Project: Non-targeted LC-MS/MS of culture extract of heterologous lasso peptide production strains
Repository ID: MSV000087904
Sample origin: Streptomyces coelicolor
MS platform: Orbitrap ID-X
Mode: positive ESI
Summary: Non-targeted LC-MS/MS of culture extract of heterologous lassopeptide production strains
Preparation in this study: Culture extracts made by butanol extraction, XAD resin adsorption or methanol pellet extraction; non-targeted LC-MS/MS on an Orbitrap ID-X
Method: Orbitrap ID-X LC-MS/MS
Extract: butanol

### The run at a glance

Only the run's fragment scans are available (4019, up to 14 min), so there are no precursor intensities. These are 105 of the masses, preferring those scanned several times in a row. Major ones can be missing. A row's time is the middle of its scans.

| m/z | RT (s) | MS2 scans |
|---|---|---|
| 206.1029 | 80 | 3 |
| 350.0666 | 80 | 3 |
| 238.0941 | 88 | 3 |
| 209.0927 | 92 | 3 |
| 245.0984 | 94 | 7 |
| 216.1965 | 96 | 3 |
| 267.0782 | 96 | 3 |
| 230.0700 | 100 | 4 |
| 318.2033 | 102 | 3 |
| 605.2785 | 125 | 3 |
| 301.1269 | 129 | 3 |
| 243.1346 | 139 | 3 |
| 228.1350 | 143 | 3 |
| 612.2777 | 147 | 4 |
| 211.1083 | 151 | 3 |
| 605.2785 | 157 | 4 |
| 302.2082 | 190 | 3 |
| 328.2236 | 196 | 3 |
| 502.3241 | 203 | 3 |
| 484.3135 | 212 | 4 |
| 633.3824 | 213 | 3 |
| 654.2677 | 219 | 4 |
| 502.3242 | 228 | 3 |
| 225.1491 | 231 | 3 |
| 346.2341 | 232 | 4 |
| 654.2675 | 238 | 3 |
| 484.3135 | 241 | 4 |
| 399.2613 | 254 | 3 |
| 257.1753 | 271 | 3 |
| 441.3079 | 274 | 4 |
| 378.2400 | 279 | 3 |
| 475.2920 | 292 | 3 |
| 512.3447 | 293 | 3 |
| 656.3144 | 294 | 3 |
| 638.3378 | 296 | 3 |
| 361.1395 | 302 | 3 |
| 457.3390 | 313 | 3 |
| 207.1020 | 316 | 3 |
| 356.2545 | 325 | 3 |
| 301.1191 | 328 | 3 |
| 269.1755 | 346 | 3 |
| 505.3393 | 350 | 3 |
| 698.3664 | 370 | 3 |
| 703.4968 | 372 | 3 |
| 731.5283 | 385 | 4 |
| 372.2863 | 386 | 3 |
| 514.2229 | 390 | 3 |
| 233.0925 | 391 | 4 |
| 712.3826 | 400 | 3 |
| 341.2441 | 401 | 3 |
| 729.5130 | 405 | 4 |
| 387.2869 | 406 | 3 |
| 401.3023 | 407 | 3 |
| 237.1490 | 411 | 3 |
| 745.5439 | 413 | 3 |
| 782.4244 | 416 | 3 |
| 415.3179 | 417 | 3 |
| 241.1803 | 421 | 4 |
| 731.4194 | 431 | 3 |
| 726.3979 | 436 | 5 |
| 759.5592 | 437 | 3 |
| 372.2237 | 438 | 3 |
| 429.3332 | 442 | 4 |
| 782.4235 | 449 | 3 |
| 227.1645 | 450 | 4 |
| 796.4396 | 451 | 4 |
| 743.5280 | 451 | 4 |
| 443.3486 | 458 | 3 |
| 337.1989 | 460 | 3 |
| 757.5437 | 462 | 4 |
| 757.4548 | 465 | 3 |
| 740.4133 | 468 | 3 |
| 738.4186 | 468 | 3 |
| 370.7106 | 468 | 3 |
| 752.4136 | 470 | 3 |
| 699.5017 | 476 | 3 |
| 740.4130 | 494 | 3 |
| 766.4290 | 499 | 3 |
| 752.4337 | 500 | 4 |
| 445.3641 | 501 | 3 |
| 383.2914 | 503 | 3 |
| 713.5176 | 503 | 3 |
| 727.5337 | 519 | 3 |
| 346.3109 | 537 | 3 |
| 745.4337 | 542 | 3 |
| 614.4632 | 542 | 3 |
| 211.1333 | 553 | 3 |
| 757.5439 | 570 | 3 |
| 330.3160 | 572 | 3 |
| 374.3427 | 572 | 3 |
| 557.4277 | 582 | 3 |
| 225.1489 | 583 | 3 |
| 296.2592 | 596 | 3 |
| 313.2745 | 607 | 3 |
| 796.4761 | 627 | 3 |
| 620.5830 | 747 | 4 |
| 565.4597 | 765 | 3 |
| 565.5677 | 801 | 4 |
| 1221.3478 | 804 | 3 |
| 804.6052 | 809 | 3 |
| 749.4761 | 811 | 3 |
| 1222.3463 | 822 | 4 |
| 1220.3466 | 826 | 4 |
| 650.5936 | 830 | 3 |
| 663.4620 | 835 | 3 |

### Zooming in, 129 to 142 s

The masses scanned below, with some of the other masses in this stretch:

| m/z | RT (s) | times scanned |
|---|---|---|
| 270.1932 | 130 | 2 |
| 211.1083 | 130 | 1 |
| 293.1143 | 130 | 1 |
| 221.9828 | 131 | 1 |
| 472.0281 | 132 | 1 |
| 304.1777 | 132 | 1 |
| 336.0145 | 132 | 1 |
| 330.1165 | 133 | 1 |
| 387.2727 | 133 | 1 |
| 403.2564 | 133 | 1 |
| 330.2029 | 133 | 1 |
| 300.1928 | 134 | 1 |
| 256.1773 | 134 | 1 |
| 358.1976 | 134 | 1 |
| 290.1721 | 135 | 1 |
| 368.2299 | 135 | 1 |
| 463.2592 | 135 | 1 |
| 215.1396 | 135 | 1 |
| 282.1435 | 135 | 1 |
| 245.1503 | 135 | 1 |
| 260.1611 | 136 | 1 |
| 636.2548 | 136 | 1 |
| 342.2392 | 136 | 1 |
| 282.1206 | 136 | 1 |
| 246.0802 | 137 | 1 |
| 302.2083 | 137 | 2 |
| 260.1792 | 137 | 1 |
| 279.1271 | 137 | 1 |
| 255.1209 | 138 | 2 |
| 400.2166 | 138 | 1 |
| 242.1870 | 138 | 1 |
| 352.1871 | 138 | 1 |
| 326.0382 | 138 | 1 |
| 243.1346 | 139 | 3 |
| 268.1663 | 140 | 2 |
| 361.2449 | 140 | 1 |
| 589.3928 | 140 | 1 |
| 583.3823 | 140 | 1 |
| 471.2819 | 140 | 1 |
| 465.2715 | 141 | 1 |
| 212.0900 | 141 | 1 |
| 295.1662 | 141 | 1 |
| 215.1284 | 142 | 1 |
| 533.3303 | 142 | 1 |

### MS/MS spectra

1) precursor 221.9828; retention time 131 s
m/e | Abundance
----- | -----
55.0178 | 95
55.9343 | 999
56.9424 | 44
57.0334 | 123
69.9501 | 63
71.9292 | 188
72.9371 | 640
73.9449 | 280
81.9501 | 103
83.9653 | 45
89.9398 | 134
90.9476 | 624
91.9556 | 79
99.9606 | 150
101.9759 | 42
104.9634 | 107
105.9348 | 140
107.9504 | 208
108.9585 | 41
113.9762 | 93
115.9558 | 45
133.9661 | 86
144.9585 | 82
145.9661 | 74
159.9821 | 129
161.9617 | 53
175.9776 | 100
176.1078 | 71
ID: Likely inorganic or metal-containing ion.

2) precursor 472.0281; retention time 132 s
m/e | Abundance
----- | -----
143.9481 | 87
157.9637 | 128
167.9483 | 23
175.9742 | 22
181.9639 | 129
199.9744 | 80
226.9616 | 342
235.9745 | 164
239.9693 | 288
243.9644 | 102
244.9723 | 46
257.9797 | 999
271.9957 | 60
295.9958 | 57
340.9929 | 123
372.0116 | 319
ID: Likely inorganic or metal-containing ion.

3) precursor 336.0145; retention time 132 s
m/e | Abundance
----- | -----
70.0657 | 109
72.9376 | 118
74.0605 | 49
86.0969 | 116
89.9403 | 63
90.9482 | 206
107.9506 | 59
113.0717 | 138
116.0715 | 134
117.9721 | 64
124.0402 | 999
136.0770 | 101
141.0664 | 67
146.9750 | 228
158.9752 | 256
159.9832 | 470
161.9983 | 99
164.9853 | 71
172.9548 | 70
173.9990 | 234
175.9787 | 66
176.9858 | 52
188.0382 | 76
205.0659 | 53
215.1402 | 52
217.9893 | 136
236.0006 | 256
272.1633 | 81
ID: Fragments with one fitting formula: 141.0664 C6H9N2O2+, 113.0717 C5H9N2O+, 86.0969 C5H12N+, 70.0657 C4H8N+. No formula scored well. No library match.

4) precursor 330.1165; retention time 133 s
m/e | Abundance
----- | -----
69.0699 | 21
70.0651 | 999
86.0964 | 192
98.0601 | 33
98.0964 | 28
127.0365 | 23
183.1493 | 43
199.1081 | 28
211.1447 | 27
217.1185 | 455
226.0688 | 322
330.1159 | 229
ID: Fragments with one fitting formula: 86.0964 C5H12N+, 70.0651 C4H8N+. No formula scored well. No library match.

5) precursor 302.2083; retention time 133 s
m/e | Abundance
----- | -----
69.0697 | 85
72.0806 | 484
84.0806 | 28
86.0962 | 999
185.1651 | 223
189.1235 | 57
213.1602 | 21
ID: Tentatively Ile-Val-Ala, CCC(C)C(N)C(=O)NC(C(=O)NC(C)C(=O)O)C(C)C or a related isomer (C14H27N3O4, [M+H]+). Likely class: Polypeptides.
Chance of each structure for C14H27N3O4 [M+H]+:
- Ile-Val-Ala, CCC(C)C(N)C(=O)NC(C(=O)NC(C)C(=O)O)C(C)C 0.24
- Val-Ile-Ala, CCC(C)C(NC(=O)C(N)C(C)C)C(=O)NC(C)C(=O)O 0.04
- Leu-Val-Ala, CC(C)CC(N)C(=O)NC(C(=O)NC(C)C(=O)O)C(C)C 0.03
- not listed 0.69
Peak formulas, by exact mass:
- m/z 189.1235 C8H17N2O3+
- m/z 185.1651 C10H21N2O+
- m/z 86.0962 C5H12N+
- m/z 72.0806 C4H10N+
- m/z 69.0697 C5H9+

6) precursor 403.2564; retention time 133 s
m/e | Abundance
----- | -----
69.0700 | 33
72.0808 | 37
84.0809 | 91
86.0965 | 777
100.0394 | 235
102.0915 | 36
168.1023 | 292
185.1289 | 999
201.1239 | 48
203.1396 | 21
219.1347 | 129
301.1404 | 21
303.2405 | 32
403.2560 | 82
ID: Likely formula C18H34N4O6 ([M+H]+, ion C18H35N4O6+). Likely class: Fatty Acyls.
Chance of each structure for C18H34N4O6 [M+H]+:
- NCCCCCNC(=O)CCC(=O)N(O)CCCCCNC(=O)CCC(=O)O (in silico) 0.13
- NCCCCCN(O)C(=O)CCC(=O)NCCCCCN(O)C(=O)CCC=O 0.06
- not listed 0.81
Peak formulas, by exact mass:
- m/z 403.2560 precursor
- m/z 219.1347 C9H19N2O4+
- m/z 201.1239 C9H17N2O3+
- m/z 185.1289 C9H17N2O2+
- m/z 168.1023 C9H14NO2+
- m/z 100.0394 C4H6NO2+
- m/z 86.0965 C5H12N+
- m/z 84.0809 C5H10N+

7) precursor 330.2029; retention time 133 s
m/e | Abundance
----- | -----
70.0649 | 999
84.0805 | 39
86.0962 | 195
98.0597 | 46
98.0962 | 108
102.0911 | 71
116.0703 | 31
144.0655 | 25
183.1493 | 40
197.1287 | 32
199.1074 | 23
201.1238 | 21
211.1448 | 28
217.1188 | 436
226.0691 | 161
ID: Tentatively Ile-Pro-Thr, CCC(C)C(N)C(=O)N1CCCC1C(=O)NC(C(=O)O)C(C)O or a related isomer (C15H27N3O5, [M+H]+).
Peak formulas, by exact mass:
- m/z 217.1188 C9H17N2O4+
- m/z 183.1493 C10H19N2O+
- m/z 102.0911 C5H12NO+
- m/z 98.0962 C6H12N+
- m/z 98.0597 C5H8NO+
- m/z 86.0962 C5H12N+
- m/z 70.0649 C4H8N+

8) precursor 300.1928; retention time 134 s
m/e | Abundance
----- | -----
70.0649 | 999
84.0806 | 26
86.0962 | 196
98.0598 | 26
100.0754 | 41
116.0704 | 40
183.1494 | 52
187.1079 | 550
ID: Likely formula C14H25N3O4 ([M+H]+, ion C14H26N3O4+).
Chance of each structure for C14H25N3O4 [M+H]+:
- Ile-Pro-Ala, CCC(C)C(N)C(=O)N1CCCC1C(=O)NC(C)C(=O)O 0.16
- Leu-Pro-Ala, CC(C)CC(N)C(=O)N1CCCC1C(=O)NC(C)C(=O)O 0.11
- not listed 0.73
Peak formulas, by exact mass:
- m/z 187.1079 C8H15N2O3+
- m/z 183.1494 C10H19N2O+
- m/z 116.0704 C5H10NO2+
- m/z 100.0754 C5H10NO+
- m/z 86.0962 C5H12N+
- m/z 70.0649 C4H8N+

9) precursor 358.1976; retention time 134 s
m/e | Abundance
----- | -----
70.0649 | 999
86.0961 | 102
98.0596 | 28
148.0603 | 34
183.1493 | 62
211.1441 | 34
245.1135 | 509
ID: Tentatively Ile-Pro-Glu, CCC(C)C(N)C(=O)N1CCCC1C(=O)NC(CCC(=O)O)C(=O)O or a related isomer (C16H27N3O6, [M+H]+).
Chance of each structure for C16H27N3O6 [M+H]+:
- Ile-Pro-Glu, CCC(C)C(N)C(=O)N1CCCC1C(=O)NC(CCC(=O)O)C(=O)O 0.13
- Leu-Pro-Glu, CC(C)CC(N)C(=O)N1CCCC1C(=O)NC(CCC(=O)O)C(=O)O 0.10
- not listed 0.77
Peak formulas, by exact mass:
- m/z 245.1135 C10H17N2O5+
- m/z 183.1493 C10H19N2O+
- m/z 86.0961 C5H12N+
- m/z 70.0649 C4H8N+

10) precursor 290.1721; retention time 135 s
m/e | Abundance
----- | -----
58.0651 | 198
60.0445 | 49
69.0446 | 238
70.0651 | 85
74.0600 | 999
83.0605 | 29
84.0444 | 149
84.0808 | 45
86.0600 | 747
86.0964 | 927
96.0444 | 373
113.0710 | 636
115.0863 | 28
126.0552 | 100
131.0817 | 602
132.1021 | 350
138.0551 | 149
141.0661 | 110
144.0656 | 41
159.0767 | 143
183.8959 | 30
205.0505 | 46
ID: Likely formula C12H23N3O5 ([M+H]+, ion C12H24N3O5+).
Peak formulas, by exact mass:
- m/z 159.0767 C6H11N2O3+
- m/z 144.0656 C6H10NO3+
- m/z 141.0661 C6H9N2O2+
- m/z 138.0551 C7H8NO2+
- m/z 132.1021 C6H14NO2+
- m/z 131.0817 C5H11N2O2+
- m/z 126.0552 C6H8NO2+
- m/z 113.0710 C5H9N2O+
- m/z 96.0444 C5H6NO+
- m/z 86.0964 C5H12N+
- m/z 86.0600 C4H8NO+
- m/z 84.0808 C5H10N+
- m/z 84.0444 C4H6NO+
- m/z 74.0600 C3H8NO+
- m/z 70.0651 C4H8N+
- m/z 69.0446 C3H5N2+
- m/z 60.0445 C2H6NO+
- m/z 58.0651 C3H8N+

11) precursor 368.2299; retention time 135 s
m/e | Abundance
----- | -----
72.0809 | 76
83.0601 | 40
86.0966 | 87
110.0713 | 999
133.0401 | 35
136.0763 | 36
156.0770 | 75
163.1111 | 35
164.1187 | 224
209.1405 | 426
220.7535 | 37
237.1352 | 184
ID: Likely formula C17H29N5O4 ([M+H]+, ion C17H30N5O4+).
Chance of each structure for C17H29N5O4 [M+H]+:
- CCC(C)C(NC(=O)C(NC(=O)C(N)Cc1cnc[nH]1)C(C)C)C(=O)O 0.17
- CC(C)CC(NC(=O)C(NC(=O)C(N)Cc1cnc[nH]1)C(C)C)C(=O)O 0.06
- not listed 0.77
Peak formulas, by exact mass:
- m/z 237.1352 C11H17N4O2+
- m/z 209.1405 C10H17N4O+
- m/z 164.1187 C9H14N3+
- m/z 156.0770 C6H10N3O2+
- m/z 110.0713 C5H8N3+
- m/z 86.0966 C5H12N+
- m/z 83.0601 C4H7N2+
- m/z 72.0809 C4H10N+

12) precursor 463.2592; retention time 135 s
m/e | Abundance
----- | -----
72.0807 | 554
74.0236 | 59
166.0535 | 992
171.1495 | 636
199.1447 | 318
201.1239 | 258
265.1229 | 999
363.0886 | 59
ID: Fragments with one fitting formula: 171.1495 C9H19N2O+, 74.0236 C2H4NO2+, 72.0807 C4H10N+. Candidate ion formulas, none certain: C20H39N4O6S+ 0.20. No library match.

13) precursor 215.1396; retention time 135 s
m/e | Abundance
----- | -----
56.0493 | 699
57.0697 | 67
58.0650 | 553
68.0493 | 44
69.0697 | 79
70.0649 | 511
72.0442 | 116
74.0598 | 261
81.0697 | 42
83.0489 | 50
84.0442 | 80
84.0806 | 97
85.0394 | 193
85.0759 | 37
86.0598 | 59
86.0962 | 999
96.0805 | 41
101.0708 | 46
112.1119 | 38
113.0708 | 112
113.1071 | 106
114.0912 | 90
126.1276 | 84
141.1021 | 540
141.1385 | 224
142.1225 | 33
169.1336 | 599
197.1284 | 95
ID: Likely formula C10H18N2O3 ([M+H]+, ion C10H19N2O3+).
Peak formulas, by exact mass:
- m/z 197.1284 C10H17N2O2+ loss of H2O
- m/z 169.1336 C9H17N2O+ loss of CH2O2
- m/z 141.1385 C8H17N2+ loss of C2H2O3
- m/z 141.1021 C7H13N2O+ loss of C3H6O2
- m/z 126.1276 C8H16N+ loss of C2H3NO3
- m/z 114.0912 C6H12NO+
- m/z 113.1071 C6H13N2+
- m/z 113.0708 C5H9N2O+
- m/z 101.0708 C4H9N2O+
- m/z 96.0805 C6H10N+
- m/z 86.0962 C5H12N+
- m/z 86.0598 C4H8NO+
- m/z 85.0394 C3H5N2O+
- m/z 84.0806 C5H10N+
- m/z 84.0442 C4H6NO+
- m/z 83.0489 C5H7O+
- m/z 81.0697 C6H9+
- m/z 74.0598 C3H8NO+
- m/z 72.0442 C3H6NO+
- m/z 70.0649 C4H8N+
- m/z 69.0697 C5H9+
- m/z 68.0493 C4H6N+
- m/z 58.0650 C3H8N+
- m/z 57.0697 C4H9+
- m/z 56.0493 C3H6N+

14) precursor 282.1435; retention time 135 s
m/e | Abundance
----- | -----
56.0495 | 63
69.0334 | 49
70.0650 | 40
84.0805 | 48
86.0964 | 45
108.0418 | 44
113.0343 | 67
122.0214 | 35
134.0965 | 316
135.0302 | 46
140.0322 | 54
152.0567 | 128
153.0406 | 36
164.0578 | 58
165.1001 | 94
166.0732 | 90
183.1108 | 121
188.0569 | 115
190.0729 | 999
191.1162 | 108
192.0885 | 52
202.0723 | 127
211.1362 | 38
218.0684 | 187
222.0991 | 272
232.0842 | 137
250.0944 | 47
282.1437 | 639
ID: The ion is C11H21N3NaO4+. This ion alone may not settle the call.

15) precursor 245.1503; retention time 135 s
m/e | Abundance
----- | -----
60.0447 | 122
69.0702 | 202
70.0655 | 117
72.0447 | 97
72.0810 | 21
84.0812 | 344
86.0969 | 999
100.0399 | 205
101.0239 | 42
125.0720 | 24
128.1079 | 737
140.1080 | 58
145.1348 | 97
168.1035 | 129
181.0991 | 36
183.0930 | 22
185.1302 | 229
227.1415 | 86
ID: Likely formula C11H20N2O4 ([M+H]+, ion C11H21N2O4+).
Chance of each structure for C11H20N2O4 [M+H]+:
- CC(=O)NCCCCCNC(=O)CCC(=O)O (in silico) 0.20
- not listed 0.80
Peak formulas, by exact mass:
- m/z 140.1080 C8H14NO+
- m/z 128.1079 C7H14NO+
- m/z 101.0239 C4H5O3+
- m/z 100.0399 C4H6NO2+
- m/z 86.0969 C5H12N+
- m/z 84.0812 C5H10N+
- m/z 72.0447 C3H6NO+
- m/z 70.0655 C4H8N+
- m/z 69.0702 C5H9+
- m/z 60.0447 C2H6NO+

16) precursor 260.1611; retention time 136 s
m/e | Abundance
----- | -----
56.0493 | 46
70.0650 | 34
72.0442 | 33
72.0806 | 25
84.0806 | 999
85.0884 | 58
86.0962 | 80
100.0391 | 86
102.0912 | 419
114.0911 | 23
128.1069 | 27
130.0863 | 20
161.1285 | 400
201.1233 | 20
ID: Likely formula C11H21N3O4 ([M+H]+, ion C11H22N3O4+).
Chance of each structure for C11H21N3O4 [M+H]+:
- CC(=O)NCCCCCN(O)C(=O)CCC(N)=O (in silico) 0.20
- N'-[5-[acetyl(hydroxy)amino]pentyl]butanediamide, CC(=O)N(O)CCCCCNC(=O)CCC(N)=O 0.07
- not listed 0.73
Peak formulas, by exact mass:
- m/z 161.1285 C7H17N2O2+ loss of C4H5NO2
- m/z 102.0912 C5H12NO+
- m/z 100.0391 C4H6NO2+
- m/z 86.0962 C5H12N+
- m/z 84.0806 C5H10N+
- m/z 56.0493 C3H6N+

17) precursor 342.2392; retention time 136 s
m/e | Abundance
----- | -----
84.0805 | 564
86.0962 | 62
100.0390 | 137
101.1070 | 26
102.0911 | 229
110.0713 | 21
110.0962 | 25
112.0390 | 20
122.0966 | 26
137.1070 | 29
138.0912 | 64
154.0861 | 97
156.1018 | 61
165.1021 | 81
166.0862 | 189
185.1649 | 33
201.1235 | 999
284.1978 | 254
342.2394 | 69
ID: Likely formula C17H31N3O4 ([M+H]+, ion C17H32N3O4+).
Peak formulas, by exact mass:
- m/z 342.2394 precursor
- m/z 284.1978 C14H26N3O3+ loss of C3H6O
- m/z 201.1235 C9H17N2O3+
- m/z 166.0862 C9H12NO2+
- m/z 165.1021 C9H13N2O+
- m/z 156.1018 C8H14NO2+
- m/z 154.0861 C8H12NO2+
- m/z 138.0912 C8H12NO+
- m/z 102.0911 C5H12NO+
- m/z 100.0390 C4H6NO2+
- m/z 86.0962 C5H12N+
- m/z 84.0805 C5H10N+

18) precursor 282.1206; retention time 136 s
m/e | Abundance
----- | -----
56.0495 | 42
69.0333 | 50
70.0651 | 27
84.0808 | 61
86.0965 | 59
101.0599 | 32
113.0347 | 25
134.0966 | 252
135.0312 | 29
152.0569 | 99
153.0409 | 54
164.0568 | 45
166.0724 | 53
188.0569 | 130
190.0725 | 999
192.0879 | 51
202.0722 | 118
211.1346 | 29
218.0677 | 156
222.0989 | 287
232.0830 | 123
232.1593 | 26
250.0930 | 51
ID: Likely formula C11H15N5O4 ([M+H]+, ion C11H16N5O4+).
Peak formulas, by exact mass:
- m/z 250.0930 C10H12N5O3+ loss of CH4O
- m/z 232.0830 C10H10N5O2+
- m/z 222.0989 C9H12N5O2+ loss of C2H4O2
- m/z 218.0677 C9H8N5O2+
- m/z 202.0722 C9H8N5O+
- m/z 192.0879 C8H10N5O+ loss of C3H6O3
- m/z 190.0725 C8H8N5O+ loss of C3H8O3
- m/z 188.0569 C8H6N5O+
- m/z 166.0724 C6H8N5O+
- m/z 164.0568 C6H6N5O+
- m/z 153.0409 C5H5N4O2+
- m/z 152.0569 C5H6N5O+
- m/z 134.0966 C9H12N+
- m/z 86.0965 C5H12N+
- m/z 84.0808 C5H10N+
- m/z 69.0333 C4H5O+
- m/z 56.0495 C3H6N+

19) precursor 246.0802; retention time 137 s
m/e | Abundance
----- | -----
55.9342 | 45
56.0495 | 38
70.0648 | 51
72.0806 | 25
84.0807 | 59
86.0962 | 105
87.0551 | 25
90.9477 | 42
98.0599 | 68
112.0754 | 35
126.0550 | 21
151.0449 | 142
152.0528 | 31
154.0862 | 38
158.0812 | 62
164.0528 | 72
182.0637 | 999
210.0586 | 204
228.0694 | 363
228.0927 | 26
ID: Likely formula C10H15NO4S ([M+H]+, ion C10H16NO4S+).
Peak formulas, by exact mass:
- m/z 228.0694 C10H14NO3S+ loss of H2O
- m/z 210.0586 C10H12NO2S+ loss of 2 H2O
- m/z 182.0637 C9H12NOS+ loss of CH2O2 + H2O
- m/z 164.0528 C9H10NS+
- m/z 158.0812 C7H12NO3+ loss of C3H4OS
- m/z 151.0449 C8H9NS+•
- m/z 98.0599 C5H8NO+
- m/z 86.0962 C5H12N+
- m/z 84.0807 C5H10N+
- m/z 70.0648 C4H8N+

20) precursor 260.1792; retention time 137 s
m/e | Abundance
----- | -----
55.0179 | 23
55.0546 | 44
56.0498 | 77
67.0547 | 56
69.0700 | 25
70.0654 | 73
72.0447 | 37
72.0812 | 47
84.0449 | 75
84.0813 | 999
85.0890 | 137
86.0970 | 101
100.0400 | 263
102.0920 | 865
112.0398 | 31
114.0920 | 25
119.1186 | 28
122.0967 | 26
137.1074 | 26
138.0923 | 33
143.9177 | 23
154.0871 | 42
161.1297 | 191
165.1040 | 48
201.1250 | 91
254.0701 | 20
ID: Fragments with one fitting formula: 102.0920 C5H12NO+, 86.0970 C5H12N+, 84.0813 C5H10N+, 84.0449 C4H6NO+, 70.0654 C4H8N+, 67.0547 C5H7+, 56.0498 C3H6N+. Candidate ion formulas, none certain: C12H26N3OS+ 0.29. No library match.

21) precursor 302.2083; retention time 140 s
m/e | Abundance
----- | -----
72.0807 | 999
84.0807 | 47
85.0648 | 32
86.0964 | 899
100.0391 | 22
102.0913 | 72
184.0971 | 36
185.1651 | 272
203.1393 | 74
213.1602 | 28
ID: Tentatively Ile-Val-Ala, CCC(C)C(N)C(=O)NC(C(=O)NC(C)C(=O)O)C(C)C or a related isomer (C14H27N3O4, [M+H]+).
Chance of each structure for C14H27N3O4 [M+H]+:
- Ile-Val-Ala, CCC(C)C(N)C(=O)NC(C(=O)NC(C)C(=O)O)C(C)C 0.24
- Val-Ile-Ala, CCC(C)C(NC(=O)C(N)C(C)C)C(=O)NC(C)C(=O)O 0.04
- Leu-Val-Ala, CC(C)CC(N)C(=O)NC(C(=O)NC(C)C(=O)O)C(C)C 0.03
- not listed 0.69
Peak formulas, by exact mass:
- m/z 203.1393 C9H19N2O3+ loss of C5H9NO
- m/z 185.1651 C10H21N2O+
- m/z 102.0913 C5H12NO+
- m/z 86.0964 C5H12N+
- m/z 84.0807 C5H10N+
- m/z 72.0807 C4H10N+

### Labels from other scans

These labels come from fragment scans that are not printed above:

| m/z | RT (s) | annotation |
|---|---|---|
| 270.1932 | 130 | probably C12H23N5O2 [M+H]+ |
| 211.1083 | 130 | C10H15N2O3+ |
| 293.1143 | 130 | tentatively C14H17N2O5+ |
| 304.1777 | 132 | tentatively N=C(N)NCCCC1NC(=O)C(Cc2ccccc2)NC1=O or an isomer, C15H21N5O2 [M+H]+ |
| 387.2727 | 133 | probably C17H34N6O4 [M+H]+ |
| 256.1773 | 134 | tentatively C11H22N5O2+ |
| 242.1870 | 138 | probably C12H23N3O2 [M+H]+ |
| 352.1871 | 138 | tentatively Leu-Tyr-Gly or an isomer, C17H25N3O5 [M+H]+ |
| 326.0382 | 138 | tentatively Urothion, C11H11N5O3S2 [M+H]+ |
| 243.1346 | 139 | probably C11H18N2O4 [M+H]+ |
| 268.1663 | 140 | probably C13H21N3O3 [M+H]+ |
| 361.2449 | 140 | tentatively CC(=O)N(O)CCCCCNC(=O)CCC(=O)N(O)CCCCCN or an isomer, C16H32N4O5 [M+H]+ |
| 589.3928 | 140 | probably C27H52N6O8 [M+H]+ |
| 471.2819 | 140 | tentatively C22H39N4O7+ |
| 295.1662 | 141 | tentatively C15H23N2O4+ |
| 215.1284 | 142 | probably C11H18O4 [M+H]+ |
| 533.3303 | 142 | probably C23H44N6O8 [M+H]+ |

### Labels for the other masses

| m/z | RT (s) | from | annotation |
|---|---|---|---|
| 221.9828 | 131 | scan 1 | probably an inorganic or metal-containing ion |
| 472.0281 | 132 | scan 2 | probably an inorganic or metal-containing ion |
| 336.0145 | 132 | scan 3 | no label |
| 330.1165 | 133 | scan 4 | no label |
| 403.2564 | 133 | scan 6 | probably C18H34N4O6 [M+H]+ |
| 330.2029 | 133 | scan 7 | tentatively Ile-Pro-Thr or an isomer, C15H27N3O5 [M+H]+ |
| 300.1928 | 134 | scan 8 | probably C14H25N3O4 [M+H]+ |
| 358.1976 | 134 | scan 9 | tentatively Ile-Pro-Glu or an isomer, C16H27N3O6 [M+H]+ |
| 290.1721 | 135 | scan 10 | probably C12H23N3O5 [M+H]+ |
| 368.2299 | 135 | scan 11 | probably C17H29N5O4 [M+H]+ |
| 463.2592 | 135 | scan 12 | no label |
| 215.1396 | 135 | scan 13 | probably C10H18N2O3 [M+H]+ |
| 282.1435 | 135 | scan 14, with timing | probably [M+Na]+ of the molecule that gives 260.1611 (C11H21N3O4) |
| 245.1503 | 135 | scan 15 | probably C11H20N2O4 [M+H]+ |
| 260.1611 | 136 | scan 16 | probably C11H21N3O4 [M+H]+ |
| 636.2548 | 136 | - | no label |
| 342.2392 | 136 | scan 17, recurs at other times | probably C17H31N3O4 [M+H]+ (perhaps background, or a peak's tail) |
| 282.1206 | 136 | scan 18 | probably C11H15N5O4 [M+H]+ |
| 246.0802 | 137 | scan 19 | probably C10H15NO4S [M+H]+ |
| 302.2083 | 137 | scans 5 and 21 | tentatively Ile-Val-Ala or an isomer, C14H27N3O4 [M+H]+ |
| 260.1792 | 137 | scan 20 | no label |
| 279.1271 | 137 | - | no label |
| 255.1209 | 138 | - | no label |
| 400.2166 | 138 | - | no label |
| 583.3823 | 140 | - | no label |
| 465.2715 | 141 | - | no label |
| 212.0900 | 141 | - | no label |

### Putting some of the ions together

- At 136 s, 2 masses probably come from one molecule, C11H21N3O4: 260.1611 [M+H]+ and 282.1435 [M+Na]+.